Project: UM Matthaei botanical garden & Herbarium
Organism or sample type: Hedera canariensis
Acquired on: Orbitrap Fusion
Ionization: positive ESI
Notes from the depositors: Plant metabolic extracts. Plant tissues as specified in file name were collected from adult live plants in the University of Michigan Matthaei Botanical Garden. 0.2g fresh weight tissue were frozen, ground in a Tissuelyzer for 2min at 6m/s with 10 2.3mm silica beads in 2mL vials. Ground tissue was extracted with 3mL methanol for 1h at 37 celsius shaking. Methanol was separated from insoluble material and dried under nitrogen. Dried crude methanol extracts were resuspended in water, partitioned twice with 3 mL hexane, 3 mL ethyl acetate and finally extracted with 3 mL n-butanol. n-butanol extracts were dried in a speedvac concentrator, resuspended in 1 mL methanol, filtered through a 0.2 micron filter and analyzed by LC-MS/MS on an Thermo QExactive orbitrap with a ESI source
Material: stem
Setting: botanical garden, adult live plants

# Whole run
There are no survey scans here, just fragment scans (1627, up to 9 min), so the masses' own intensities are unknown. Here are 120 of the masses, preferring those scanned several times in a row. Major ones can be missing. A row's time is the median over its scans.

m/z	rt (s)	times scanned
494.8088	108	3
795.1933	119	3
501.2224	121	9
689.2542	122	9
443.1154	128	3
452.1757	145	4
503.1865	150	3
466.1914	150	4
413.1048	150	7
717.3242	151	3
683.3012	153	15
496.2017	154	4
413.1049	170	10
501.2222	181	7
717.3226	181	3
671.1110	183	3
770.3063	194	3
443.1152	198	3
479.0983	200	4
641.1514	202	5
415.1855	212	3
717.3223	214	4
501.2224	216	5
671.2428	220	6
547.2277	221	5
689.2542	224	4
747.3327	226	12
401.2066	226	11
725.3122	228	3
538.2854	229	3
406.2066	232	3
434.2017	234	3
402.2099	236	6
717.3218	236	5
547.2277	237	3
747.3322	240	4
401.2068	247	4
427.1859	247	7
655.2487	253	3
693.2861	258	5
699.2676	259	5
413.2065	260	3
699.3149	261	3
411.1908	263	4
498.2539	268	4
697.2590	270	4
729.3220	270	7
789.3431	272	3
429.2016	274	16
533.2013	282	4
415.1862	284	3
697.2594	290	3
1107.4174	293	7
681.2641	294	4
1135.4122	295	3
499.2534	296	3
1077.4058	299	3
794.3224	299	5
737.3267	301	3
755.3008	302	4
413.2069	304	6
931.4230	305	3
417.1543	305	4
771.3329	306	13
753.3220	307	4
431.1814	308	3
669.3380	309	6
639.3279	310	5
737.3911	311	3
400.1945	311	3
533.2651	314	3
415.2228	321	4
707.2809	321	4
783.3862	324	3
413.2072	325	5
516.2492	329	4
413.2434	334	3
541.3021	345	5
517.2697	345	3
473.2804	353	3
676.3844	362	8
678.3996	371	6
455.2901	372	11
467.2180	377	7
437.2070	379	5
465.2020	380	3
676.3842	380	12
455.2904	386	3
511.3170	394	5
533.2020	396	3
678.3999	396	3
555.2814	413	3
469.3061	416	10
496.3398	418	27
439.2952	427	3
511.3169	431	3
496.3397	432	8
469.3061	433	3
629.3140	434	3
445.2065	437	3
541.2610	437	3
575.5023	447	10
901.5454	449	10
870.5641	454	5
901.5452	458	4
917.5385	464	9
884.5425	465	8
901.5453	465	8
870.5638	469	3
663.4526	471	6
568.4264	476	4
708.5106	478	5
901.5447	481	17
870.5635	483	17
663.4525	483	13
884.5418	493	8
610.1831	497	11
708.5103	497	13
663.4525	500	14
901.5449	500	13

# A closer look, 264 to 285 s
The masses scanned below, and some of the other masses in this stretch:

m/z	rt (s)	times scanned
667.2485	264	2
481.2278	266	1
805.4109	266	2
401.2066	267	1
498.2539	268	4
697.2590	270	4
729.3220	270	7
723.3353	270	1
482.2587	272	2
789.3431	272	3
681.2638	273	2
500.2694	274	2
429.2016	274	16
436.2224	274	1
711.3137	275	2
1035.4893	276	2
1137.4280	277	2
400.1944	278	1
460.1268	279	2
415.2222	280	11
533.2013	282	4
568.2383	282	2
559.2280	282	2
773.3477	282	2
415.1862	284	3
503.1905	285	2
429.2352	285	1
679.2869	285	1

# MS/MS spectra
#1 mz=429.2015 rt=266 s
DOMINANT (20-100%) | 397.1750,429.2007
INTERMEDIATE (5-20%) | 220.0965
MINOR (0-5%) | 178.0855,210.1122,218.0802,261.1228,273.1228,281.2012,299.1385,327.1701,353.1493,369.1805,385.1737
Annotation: [M+H]+ of C23H28N2O6; probably Carapanaubine, COC(=O)C1=COC(C)C2CN3CCC4(C(=O)Nc5cc(OC)c(OC)cc54)C3CC12 or a near isomer. (p = 0.80). Likely class: Indoles and derivatives.
Chance of each structure for C23H28N2O6 [M+H]+: Carapanaubine, COC(=O)C1=COC(C)C2CN3CCC4(C(=O)Nc5cc(OC)c(OC)cc54)C3CC12 (35%); Isomajdine, COC(=O)C1=COC(C)C2CN3CCC4(C(=O)Nc5c4ccc(OC)c5OC)C3CC12 (25%); not listed (40%)
Peak assignments: 429.2007 C23H29N2O6+ precursor; 397.1750 C22H25N2O5+ (loss of CH4O); 369.1805 C21H25N2O4+ (loss of C2H4O2); 353.1493 C20H21N2O4+ (loss of C3H8O2); 299.1385 C17H19N2O3+; 261.1228 C14H17N2O3+; 220.0965 C12H14NO3+; 218.0802 C12H12NO3+

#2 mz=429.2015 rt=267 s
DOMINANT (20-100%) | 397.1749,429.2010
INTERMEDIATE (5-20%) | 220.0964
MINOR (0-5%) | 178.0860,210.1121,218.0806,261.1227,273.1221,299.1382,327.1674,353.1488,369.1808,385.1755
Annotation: [M+H]+ of C23H28N2O6; probably Carapanaubine, COC(=O)C1=COC(C)C2CN3CCC4(C(=O)Nc5cc(OC)c(OC)cc54)C3CC12 or a near isomer. (p = 0.80).
Chance of each structure for C23H28N2O6 [M+H]+: Carapanaubine, COC(=O)C1=COC(C)C2CN3CCC4(C(=O)Nc5cc(OC)c(OC)cc54)C3CC12 (35%); Isomajdine, COC(=O)C1=COC(C)C2CN3CCC4(C(=O)Nc5c4ccc(OC)c5OC)C3CC12 (25%); not listed (40%)
Peak assignments: 429.2010 C23H29N2O6+ precursor; 397.1749 C22H25N2O5+ (loss of CH4O); 369.1808 C21H25N2O4+ (loss of C2H4O2); 353.1488 C20H21N2O4+ (loss of C3H8O2); 299.1382 C17H19N2O3+; 261.1227 C14H17N2O3+; 220.0964 C12H14NO3+; 218.0806 C12H12NO3+

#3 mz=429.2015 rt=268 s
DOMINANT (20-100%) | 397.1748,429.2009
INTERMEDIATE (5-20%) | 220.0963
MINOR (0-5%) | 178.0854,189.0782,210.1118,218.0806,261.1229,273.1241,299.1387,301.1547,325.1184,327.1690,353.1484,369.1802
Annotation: [M+H]+ of C23H28N2O6; probably Carapanaubine, COC(=O)C1=COC(C)C2CN3CCC4(C(=O)Nc5cc(OC)c(OC)cc54)C3CC12 or a near isomer. (p = 0.80). Likely class: Indoles and derivatives.
Chance of each structure for C23H28N2O6 [M+H]+: Carapanaubine, COC(=O)C1=COC(C)C2CN3CCC4(C(=O)Nc5cc(OC)c(OC)cc54)C3CC12 (35%); Isomajdine, COC(=O)C1=COC(C)C2CN3CCC4(C(=O)Nc5c4ccc(OC)c5OC)C3CC12 (25%); not listed (40%)
Peak assignments: 429.2009 C23H29N2O6+ precursor; 397.1748 C22H25N2O5+ (loss of CH4O); 369.1802 C21H25N2O4+ (loss of C2H4O2); 353.1484 C20H21N2O4+ (loss of C3H8O2); 299.1387 C17H19N2O3+; 261.1229 C14H17N2O3+; 220.0963 C12H14NO3+

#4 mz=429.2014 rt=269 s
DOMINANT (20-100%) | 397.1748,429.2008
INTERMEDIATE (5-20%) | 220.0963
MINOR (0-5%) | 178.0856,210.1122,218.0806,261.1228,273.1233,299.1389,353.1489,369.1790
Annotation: [M+H]+ of C23H28N2O6; probably Carapanaubine, COC(=O)C1=COC(C)C2CN3CCC4(C(=O)Nc5cc(OC)c(OC)cc54)C3CC12 or a near isomer. (p = 0.80).
Chance of each structure for C23H28N2O6 [M+H]+: Carapanaubine, COC(=O)C1=COC(C)C2CN3CCC4(C(=O)Nc5cc(OC)c(OC)cc54)C3CC12 (35%); Isomajdine, COC(=O)C1=COC(C)C2CN3CCC4(C(=O)Nc5c4ccc(OC)c5OC)C3CC12 (25%); not listed (40%)
Peak assignments: 429.2008 C23H29N2O6+ precursor; 397.1748 C22H25N2O5+ (loss of CH4O); 353.1489 C20H21N2O4+ (loss of C3H8O2); 299.1389 C17H19N2O3+; 261.1228 C14H17N2O3+; 220.0963 C12H14NO3+; 218.0806 C12H12NO3+

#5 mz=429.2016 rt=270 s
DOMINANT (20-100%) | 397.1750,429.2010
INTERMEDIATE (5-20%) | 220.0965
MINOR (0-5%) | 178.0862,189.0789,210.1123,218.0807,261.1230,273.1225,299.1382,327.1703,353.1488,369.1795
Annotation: [M+H]+ of C23H28N2O6; probably Carapanaubine, COC(=O)C1=COC(C)C2CN3CCC4(C(=O)Nc5cc(OC)c(OC)cc54)C3CC12 or a near isomer. (p = 0.80). Likely class: Indoles and derivatives.
Chance of each structure for C23H28N2O6 [M+H]+: Carapanaubine, COC(=O)C1=COC(C)C2CN3CCC4(C(=O)Nc5cc(OC)c(OC)cc54)C3CC12 (35%); Isomajdine, COC(=O)C1=COC(C)C2CN3CCC4(C(=O)Nc5c4ccc(OC)c5OC)C3CC12 (25%); not listed (40%)
Peak assignments: 429.2010 C23H29N2O6+ precursor; 397.1750 C22H25N2O5+ (loss of CH4O); 369.1795 C21H25N2O4+ (loss of C2H4O2); 353.1488 C20H21N2O4+ (loss of C3H8O2); 261.1230 C14H17N2O3+; 220.0965 C12H14NO3+

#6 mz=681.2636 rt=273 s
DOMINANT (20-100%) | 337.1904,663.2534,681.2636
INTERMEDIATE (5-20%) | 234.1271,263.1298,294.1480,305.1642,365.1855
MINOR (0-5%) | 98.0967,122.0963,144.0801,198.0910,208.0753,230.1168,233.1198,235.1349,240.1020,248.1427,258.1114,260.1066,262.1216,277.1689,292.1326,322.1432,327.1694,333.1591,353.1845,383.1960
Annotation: Formula candidates: C35H41N2O12+, score 0.44. Precursor loses H2O to 663.2534.

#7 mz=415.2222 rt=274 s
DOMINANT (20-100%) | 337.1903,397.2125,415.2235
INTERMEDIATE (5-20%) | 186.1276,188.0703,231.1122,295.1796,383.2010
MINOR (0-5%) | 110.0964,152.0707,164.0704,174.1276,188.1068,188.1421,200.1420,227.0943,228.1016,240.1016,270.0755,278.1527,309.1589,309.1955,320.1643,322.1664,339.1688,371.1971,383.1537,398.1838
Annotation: C23H31N2O5+; most likely C23H30N2O5 as [M+H]+. No structure assigned. (p = 0.98).
Chance of each structure for C23H30N2O5 [M+H]+: 19(S)-Hydroxyconopharyngine, COC(=O)C12CC3CC(C(C)O)C1N(CCc1c2[nH]c2cc(OC)c(OC)cc12)C3 (17%); 3-hydroxy-conopharyngine, CCC1CC2CC3(C(=O)OC)c4[nH]c5cc(OC)c(OC)cc5c4CCN(C2O)C13 (3%); not listed (80%)
Peak assignments: 415.2235 C23H31N2O5+ precursor; 397.2125 C23H29N2O4+ (loss of H2O); 337.1903 C21H25N2O2+ (loss of C2H6O3); 309.1955 C20H25N2O+; 295.1796 C19H23N2O+; 231.1122 C13H15N2O2+; 188.0703 C11H10NO2+; 186.1276 C13H16N+; 164.0704 C9H10NO2+

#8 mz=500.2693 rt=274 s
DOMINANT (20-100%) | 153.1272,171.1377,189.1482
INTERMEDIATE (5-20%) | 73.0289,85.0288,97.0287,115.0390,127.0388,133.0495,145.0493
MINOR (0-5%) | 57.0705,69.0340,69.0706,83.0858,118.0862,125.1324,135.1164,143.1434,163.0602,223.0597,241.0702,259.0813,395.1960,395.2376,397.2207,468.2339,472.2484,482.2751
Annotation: C21H42NO12+; most likely C21H38O12 as [M+NH4]+. No structure assigned. (p = 0.97).
Peak assignments: 189.1482 C10H21O3+; 171.1377 C10H19O2+; 153.1272 C10H17O+; 145.0493 C6H9O4+; 143.1434 C9H19O+; 133.0495 C5H9O4+; 127.0388 C6H7O3+; 115.0390 C5H7O3+; 97.0287 C5H5O2+; 85.0288 C4H5O2+; 73.0289 C3H5O2+; 69.0706 C5H9+

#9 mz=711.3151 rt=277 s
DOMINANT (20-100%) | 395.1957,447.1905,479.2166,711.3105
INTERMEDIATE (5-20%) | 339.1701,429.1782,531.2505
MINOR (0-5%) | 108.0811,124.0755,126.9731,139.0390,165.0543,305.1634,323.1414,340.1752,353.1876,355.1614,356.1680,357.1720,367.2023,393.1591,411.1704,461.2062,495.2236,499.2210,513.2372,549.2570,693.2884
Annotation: Low-mass fragments fit 139.0390 C7H7O3+, 124.0755 C7H10NO+, 108.0811 C7H10N+.

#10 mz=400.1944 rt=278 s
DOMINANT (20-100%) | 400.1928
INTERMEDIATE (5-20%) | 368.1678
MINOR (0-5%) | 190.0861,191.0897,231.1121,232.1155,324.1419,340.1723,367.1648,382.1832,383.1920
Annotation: Formula candidates: C17H31NNaO8+, score 0.35; C23H30NO3S+, score 0.11. Precursor loses H2O to 382.1832, CH4O to 368.1678.

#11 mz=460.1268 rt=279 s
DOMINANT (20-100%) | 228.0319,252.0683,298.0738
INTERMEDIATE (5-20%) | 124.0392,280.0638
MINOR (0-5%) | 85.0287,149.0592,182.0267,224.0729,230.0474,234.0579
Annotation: Ion formula C19H26NO10S+; adduct and structure open. (p = 0.99). Likely class: Carboxylic acids and derivatives.
Peak assignments: 298.0738 C13H16NO5S+; 280.0638 C13H14NO4S+; 252.0683 C12H14NO3S+; 228.0319 C9H10NO4S+; 149.0592 C9H9O2+; 124.0392 C6H6NO2+

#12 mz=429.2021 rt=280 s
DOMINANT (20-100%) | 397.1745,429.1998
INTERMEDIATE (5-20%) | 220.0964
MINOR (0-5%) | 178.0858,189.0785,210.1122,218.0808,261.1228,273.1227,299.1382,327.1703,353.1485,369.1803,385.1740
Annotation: [M+H]+ of C23H28N2O6; probably Carapanaubine, COC(=O)C1=COC(C)C2CN3CCC4(C(=O)Nc5cc(OC)c(OC)cc54)C3CC12 or a near isomer. (p = 0.80). Likely class: Indoles and derivatives.
Chance of each structure for C23H28N2O6 [M+H]+: Carapanaubine, COC(=O)C1=COC(C)C2CN3CCC4(C(=O)Nc5cc(OC)c(OC)cc54)C3CC12 (35%); Isomajdine, COC(=O)C1=COC(C)C2CN3CCC4(C(=O)Nc5c4ccc(OC)c5OC)C3CC12 (25%); not listed (40%)
Peak assignments: 429.1998 C23H29N2O6+ precursor; 397.1745 C22H25N2O5+ (loss of CH4O); 369.1803 C21H25N2O4+ (loss of C2H4O2); 353.1485 C20H21N2O4+ (loss of C3H8O2); 299.1382 C17H19N2O3+; 261.1228 C14H17N2O3+; 220.0964 C12H14NO3+; 218.0808 C12H12NO3+

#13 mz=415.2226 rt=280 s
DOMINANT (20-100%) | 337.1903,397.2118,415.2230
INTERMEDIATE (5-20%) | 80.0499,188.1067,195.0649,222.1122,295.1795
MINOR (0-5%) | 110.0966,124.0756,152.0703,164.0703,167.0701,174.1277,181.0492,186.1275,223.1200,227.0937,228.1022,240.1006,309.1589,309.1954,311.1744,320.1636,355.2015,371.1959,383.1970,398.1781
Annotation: C23H31N2O5+; most likely C23H30N2O5 as [M+H]+. No structure assigned. (p = 0.98).
Chance of each structure for C23H30N2O5 [M+H]+: 19(S)-Hydroxyconopharyngine, COC(=O)C12CC3CC(C(C)O)C1N(CCc1c2[nH]c2cc(OC)c(OC)cc12)C3 (17%); 3-hydroxy-conopharyngine, CCC1CC2CC3(C(=O)OC)c4[nH]c5cc(OC)c(OC)cc5c4CCN(C2O)C13 (3%); not listed (80%)
Peak assignments: 415.2230 C23H31N2O5+ precursor; 397.2118 C23H29N2O4+ (loss of H2O); 371.1959 C21H27N2O4+ (loss of C2H4O); 337.1903 C21H25N2O2+ (loss of C2H6O3); 309.1954 C20H25N2O+; 295.1795 C19H23N2O+; 222.1122 C12H16NO3+; 195.0649 C10H11O4+; 188.1067 C12H14NO+; 186.1275 C13H16N+; 164.0703 C9H10NO2+; 80.0499 C5H6N+

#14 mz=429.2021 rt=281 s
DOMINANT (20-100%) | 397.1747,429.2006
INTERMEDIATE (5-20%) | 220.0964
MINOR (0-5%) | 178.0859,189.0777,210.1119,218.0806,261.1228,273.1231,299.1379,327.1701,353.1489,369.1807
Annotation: [M+H]+ of C23H28N2O6; probably Carapanaubine, COC(=O)C1=COC(C)C2CN3CCC4(C(=O)Nc5cc(OC)c(OC)cc54)C3CC12 or a near isomer. (p = 0.80). Likely class: Indoles and derivatives.
Chance of each structure for C23H28N2O6 [M+H]+: Carapanaubine, COC(=O)C1=COC(C)C2CN3CCC4(C(=O)Nc5cc(OC)c(OC)cc54)C3CC12 (35%); Isomajdine, COC(=O)C1=COC(C)C2CN3CCC4(C(=O)Nc5c4ccc(OC)c5OC)C3CC12 (25%); not listed (40%)
Peak assignments: 429.2006 C23H29N2O6+ precursor; 397.1747 C22H25N2O5+ (loss of CH4O); 369.1807 C21H25N2O4+ (loss of C2H4O2); 353.1489 C20H21N2O4+ (loss of C3H8O2); 299.1379 C17H19N2O3+; 261.1228 C14H17N2O3+; 220.0964 C12H14NO3+; 218.0806 C12H12NO3+

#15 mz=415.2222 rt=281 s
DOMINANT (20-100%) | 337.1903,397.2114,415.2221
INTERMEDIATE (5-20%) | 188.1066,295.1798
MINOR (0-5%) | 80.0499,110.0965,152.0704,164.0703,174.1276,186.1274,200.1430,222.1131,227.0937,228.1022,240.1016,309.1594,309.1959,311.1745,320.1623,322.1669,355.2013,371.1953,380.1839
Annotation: C23H31N2O5+; most likely C23H30N2O5 as [M+H]+. No structure assigned. (p = 0.99).
Chance of each structure for C23H30N2O5 [M+H]+: 19(S)-Hydroxyconopharyngine, COC(=O)C12CC3CC(C(C)O)C1N(CCc1c2[nH]c2cc(OC)c(OC)cc12)C3 (18%); 3-hydroxy-conopharyngine, CCC1CC2CC3(C(=O)OC)c4[nH]c5cc(OC)c(OC)cc5c4CCN(C2O)C13 (3%); not listed (79%)
Peak assignments: 415.2221 C23H31N2O5+ precursor; 397.2114 C23H29N2O4+ (loss of H2O); 337.1903 C21H25N2O2+ (loss of C2H6O3); 295.1798 C19H23N2O+; 188.1066 C12H14NO+; 164.0703 C9H10NO2+

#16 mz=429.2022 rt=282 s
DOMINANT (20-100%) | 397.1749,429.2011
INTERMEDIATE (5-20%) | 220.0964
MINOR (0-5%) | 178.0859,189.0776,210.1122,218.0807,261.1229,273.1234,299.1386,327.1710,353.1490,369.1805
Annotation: [M+H]+ of C23H28N2O6; probably Carapanaubine, COC(=O)C1=COC(C)C2CN3CCC4(C(=O)Nc5cc(OC)c(OC)cc54)C3CC12 or a near isomer. (p = 0.80). Likely class: Indoles and derivatives.
Chance of each structure for C23H28N2O6 [M+H]+: Carapanaubine, COC(=O)C1=COC(C)C2CN3CCC4(C(=O)Nc5cc(OC)c(OC)cc54)C3CC12 (35%); Isomajdine, COC(=O)C1=COC(C)C2CN3CCC4(C(=O)Nc5c4ccc(OC)c5OC)C3CC12 (25%); not listed (40%)
Peak assignments: 429.2011 C23H29N2O6+ precursor; 397.1749 C22H25N2O5+ (loss of CH4O); 369.1805 C21H25N2O4+ (loss of C2H4O2); 353.1490 C20H21N2O4+ (loss of C3H8O2); 261.1229 C14H17N2O3+; 220.0964 C12H14NO3+; 218.0807 C12H12NO3+

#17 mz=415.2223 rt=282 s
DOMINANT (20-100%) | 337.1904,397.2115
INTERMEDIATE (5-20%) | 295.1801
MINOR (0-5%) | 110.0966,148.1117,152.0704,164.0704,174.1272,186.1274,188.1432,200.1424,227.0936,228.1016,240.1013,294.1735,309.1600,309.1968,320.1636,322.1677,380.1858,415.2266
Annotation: C23H31N2O5+; most likely C23H30N2O5 as [M+H]+. No structure assigned. (p = 0.99).
Chance of each structure for C23H30N2O5 [M+H]+: 19(S)-Hydroxyconopharyngine, COC(=O)C12CC3CC(C(C)O)C1N(CCc1c2[nH]c2cc(OC)c(OC)cc12)C3 (18%); 3-hydroxy-conopharyngine, CCC1CC2CC3(C(=O)OC)c4[nH]c5cc(OC)c(OC)cc5c4CCN(C2O)C13 (3%); not listed (79%)
Peak assignments: 415.2266 C23H31N2O5+ precursor; 397.2115 C23H29N2O4+ (loss of H2O); 337.1904 C21H25N2O2+ (loss of C2H6O3); 295.1801 C19H23N2O+; 186.1274 C13H16N+; 164.0704 C9H10NO2+

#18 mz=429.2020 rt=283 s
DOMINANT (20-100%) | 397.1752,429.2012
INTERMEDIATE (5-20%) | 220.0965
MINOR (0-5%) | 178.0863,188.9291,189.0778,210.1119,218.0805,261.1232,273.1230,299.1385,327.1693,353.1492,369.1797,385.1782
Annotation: [M+H]+ of C23H28N2O6; probably Carapanaubine, COC(=O)C1=COC(C)C2CN3CCC4(C(=O)Nc5cc(OC)c(OC)cc54)C3CC12 or a near isomer. (p = 0.80). Likely class: Indoles and derivatives.
Chance of each structure for C23H28N2O6 [M+H]+: Carapanaubine, COC(=O)C1=COC(C)C2CN3CCC4(C(=O)Nc5cc(OC)c(OC)cc54)C3CC12 (35%); Isomajdine, COC(=O)C1=COC(C)C2CN3CCC4(C(=O)Nc5c4ccc(OC)c5OC)C3CC12 (25%); not listed (40%)
Peak assignments: 429.2012 C23H29N2O6+ precursor; 397.1752 C22H25N2O5+ (loss of CH4O); 369.1797 C21H25N2O4+ (loss of C2H4O2); 353.1492 C20H21N2O4+ (loss of C3H8O2); 299.1385 C17H19N2O3+; 261.1232 C14H17N2O3+; 220.0965 C12H14NO3+; 218.0805 C12H12NO3+

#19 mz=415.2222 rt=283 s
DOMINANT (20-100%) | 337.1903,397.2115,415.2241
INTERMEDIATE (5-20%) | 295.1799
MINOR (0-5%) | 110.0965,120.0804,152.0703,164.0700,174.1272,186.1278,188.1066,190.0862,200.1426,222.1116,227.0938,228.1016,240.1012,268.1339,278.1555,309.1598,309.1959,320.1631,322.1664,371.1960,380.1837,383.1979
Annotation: C23H31N2O5+; most likely C23H30N2O5 as [M+H]+. No structure assigned. (p = 0.99).
Chance of each structure for C23H30N2O5 [M+H]+: 19(S)-Hydroxyconopharyngine, COC(=O)C12CC3CC(C(C)O)C1N(CCc1c2[nH]c2cc(OC)c(OC)cc12)C3 (18%); 3-hydroxy-conopharyngine, CCC1CC2CC3(C(=O)OC)c4[nH]c5cc(OC)c(OC)cc5c4CCN(C2O)C13 (3%); not listed (79%)
Peak assignments: 415.2241 C23H31N2O5+ precursor; 397.2115 C23H29N2O4+ (loss of H2O); 337.1903 C21H25N2O2+ (loss of C2H6O3); 309.1959 C20H25N2O+; 295.1799 C19H23N2O+; 164.0700 C9H10NO2+

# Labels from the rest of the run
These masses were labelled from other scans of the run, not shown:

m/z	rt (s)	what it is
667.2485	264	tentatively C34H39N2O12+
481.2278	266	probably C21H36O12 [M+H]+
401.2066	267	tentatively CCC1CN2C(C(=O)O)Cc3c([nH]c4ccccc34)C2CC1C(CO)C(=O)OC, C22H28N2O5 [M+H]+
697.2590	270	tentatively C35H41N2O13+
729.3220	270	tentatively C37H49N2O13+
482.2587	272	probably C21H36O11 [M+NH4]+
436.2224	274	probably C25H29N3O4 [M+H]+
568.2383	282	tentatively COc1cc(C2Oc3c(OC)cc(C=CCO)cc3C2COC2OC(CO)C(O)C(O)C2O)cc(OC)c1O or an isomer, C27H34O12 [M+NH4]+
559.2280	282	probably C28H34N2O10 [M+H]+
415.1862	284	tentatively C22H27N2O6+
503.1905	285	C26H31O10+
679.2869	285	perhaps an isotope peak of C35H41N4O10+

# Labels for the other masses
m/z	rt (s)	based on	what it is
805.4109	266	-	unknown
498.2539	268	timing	probably [M+NH4]+ of the molecule that gives 481.2278 (C21H36O12)
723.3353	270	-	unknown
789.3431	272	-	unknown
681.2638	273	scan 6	unknown
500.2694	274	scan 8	probably C21H38O12 [M+NH4]+
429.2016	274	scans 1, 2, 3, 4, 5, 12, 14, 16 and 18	likely Carapanaubine or an isomer, C23H28N2O6 [M+H]+
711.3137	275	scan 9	unknown
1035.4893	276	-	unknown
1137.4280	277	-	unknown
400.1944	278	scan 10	unknown
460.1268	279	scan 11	C19H26NO10S+
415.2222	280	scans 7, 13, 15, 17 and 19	probably C23H30N2O5 [M+H]+
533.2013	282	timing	probably [M+H-H2O]+ of the molecule that gives 568.2383 (C27H34O12)
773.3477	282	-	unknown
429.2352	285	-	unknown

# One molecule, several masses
- At 266 s, 2 masses probably come from one molecule, C21H36O12: 481.2278 [M+H]+ and 498.2539 [M+NH4]+.
- At 282 s, 2 masses probably come from one molecule, tentatively COc1cc(C2Oc3c(OC)cc(C=CCO)cc3C2COC2OC(CO)C(O)C(O)C2O)cc(OC)c1O or an isomer (C27H34O12): 568.2383 [M+NH4]+ and 533.2013 [M+H-H2O]+.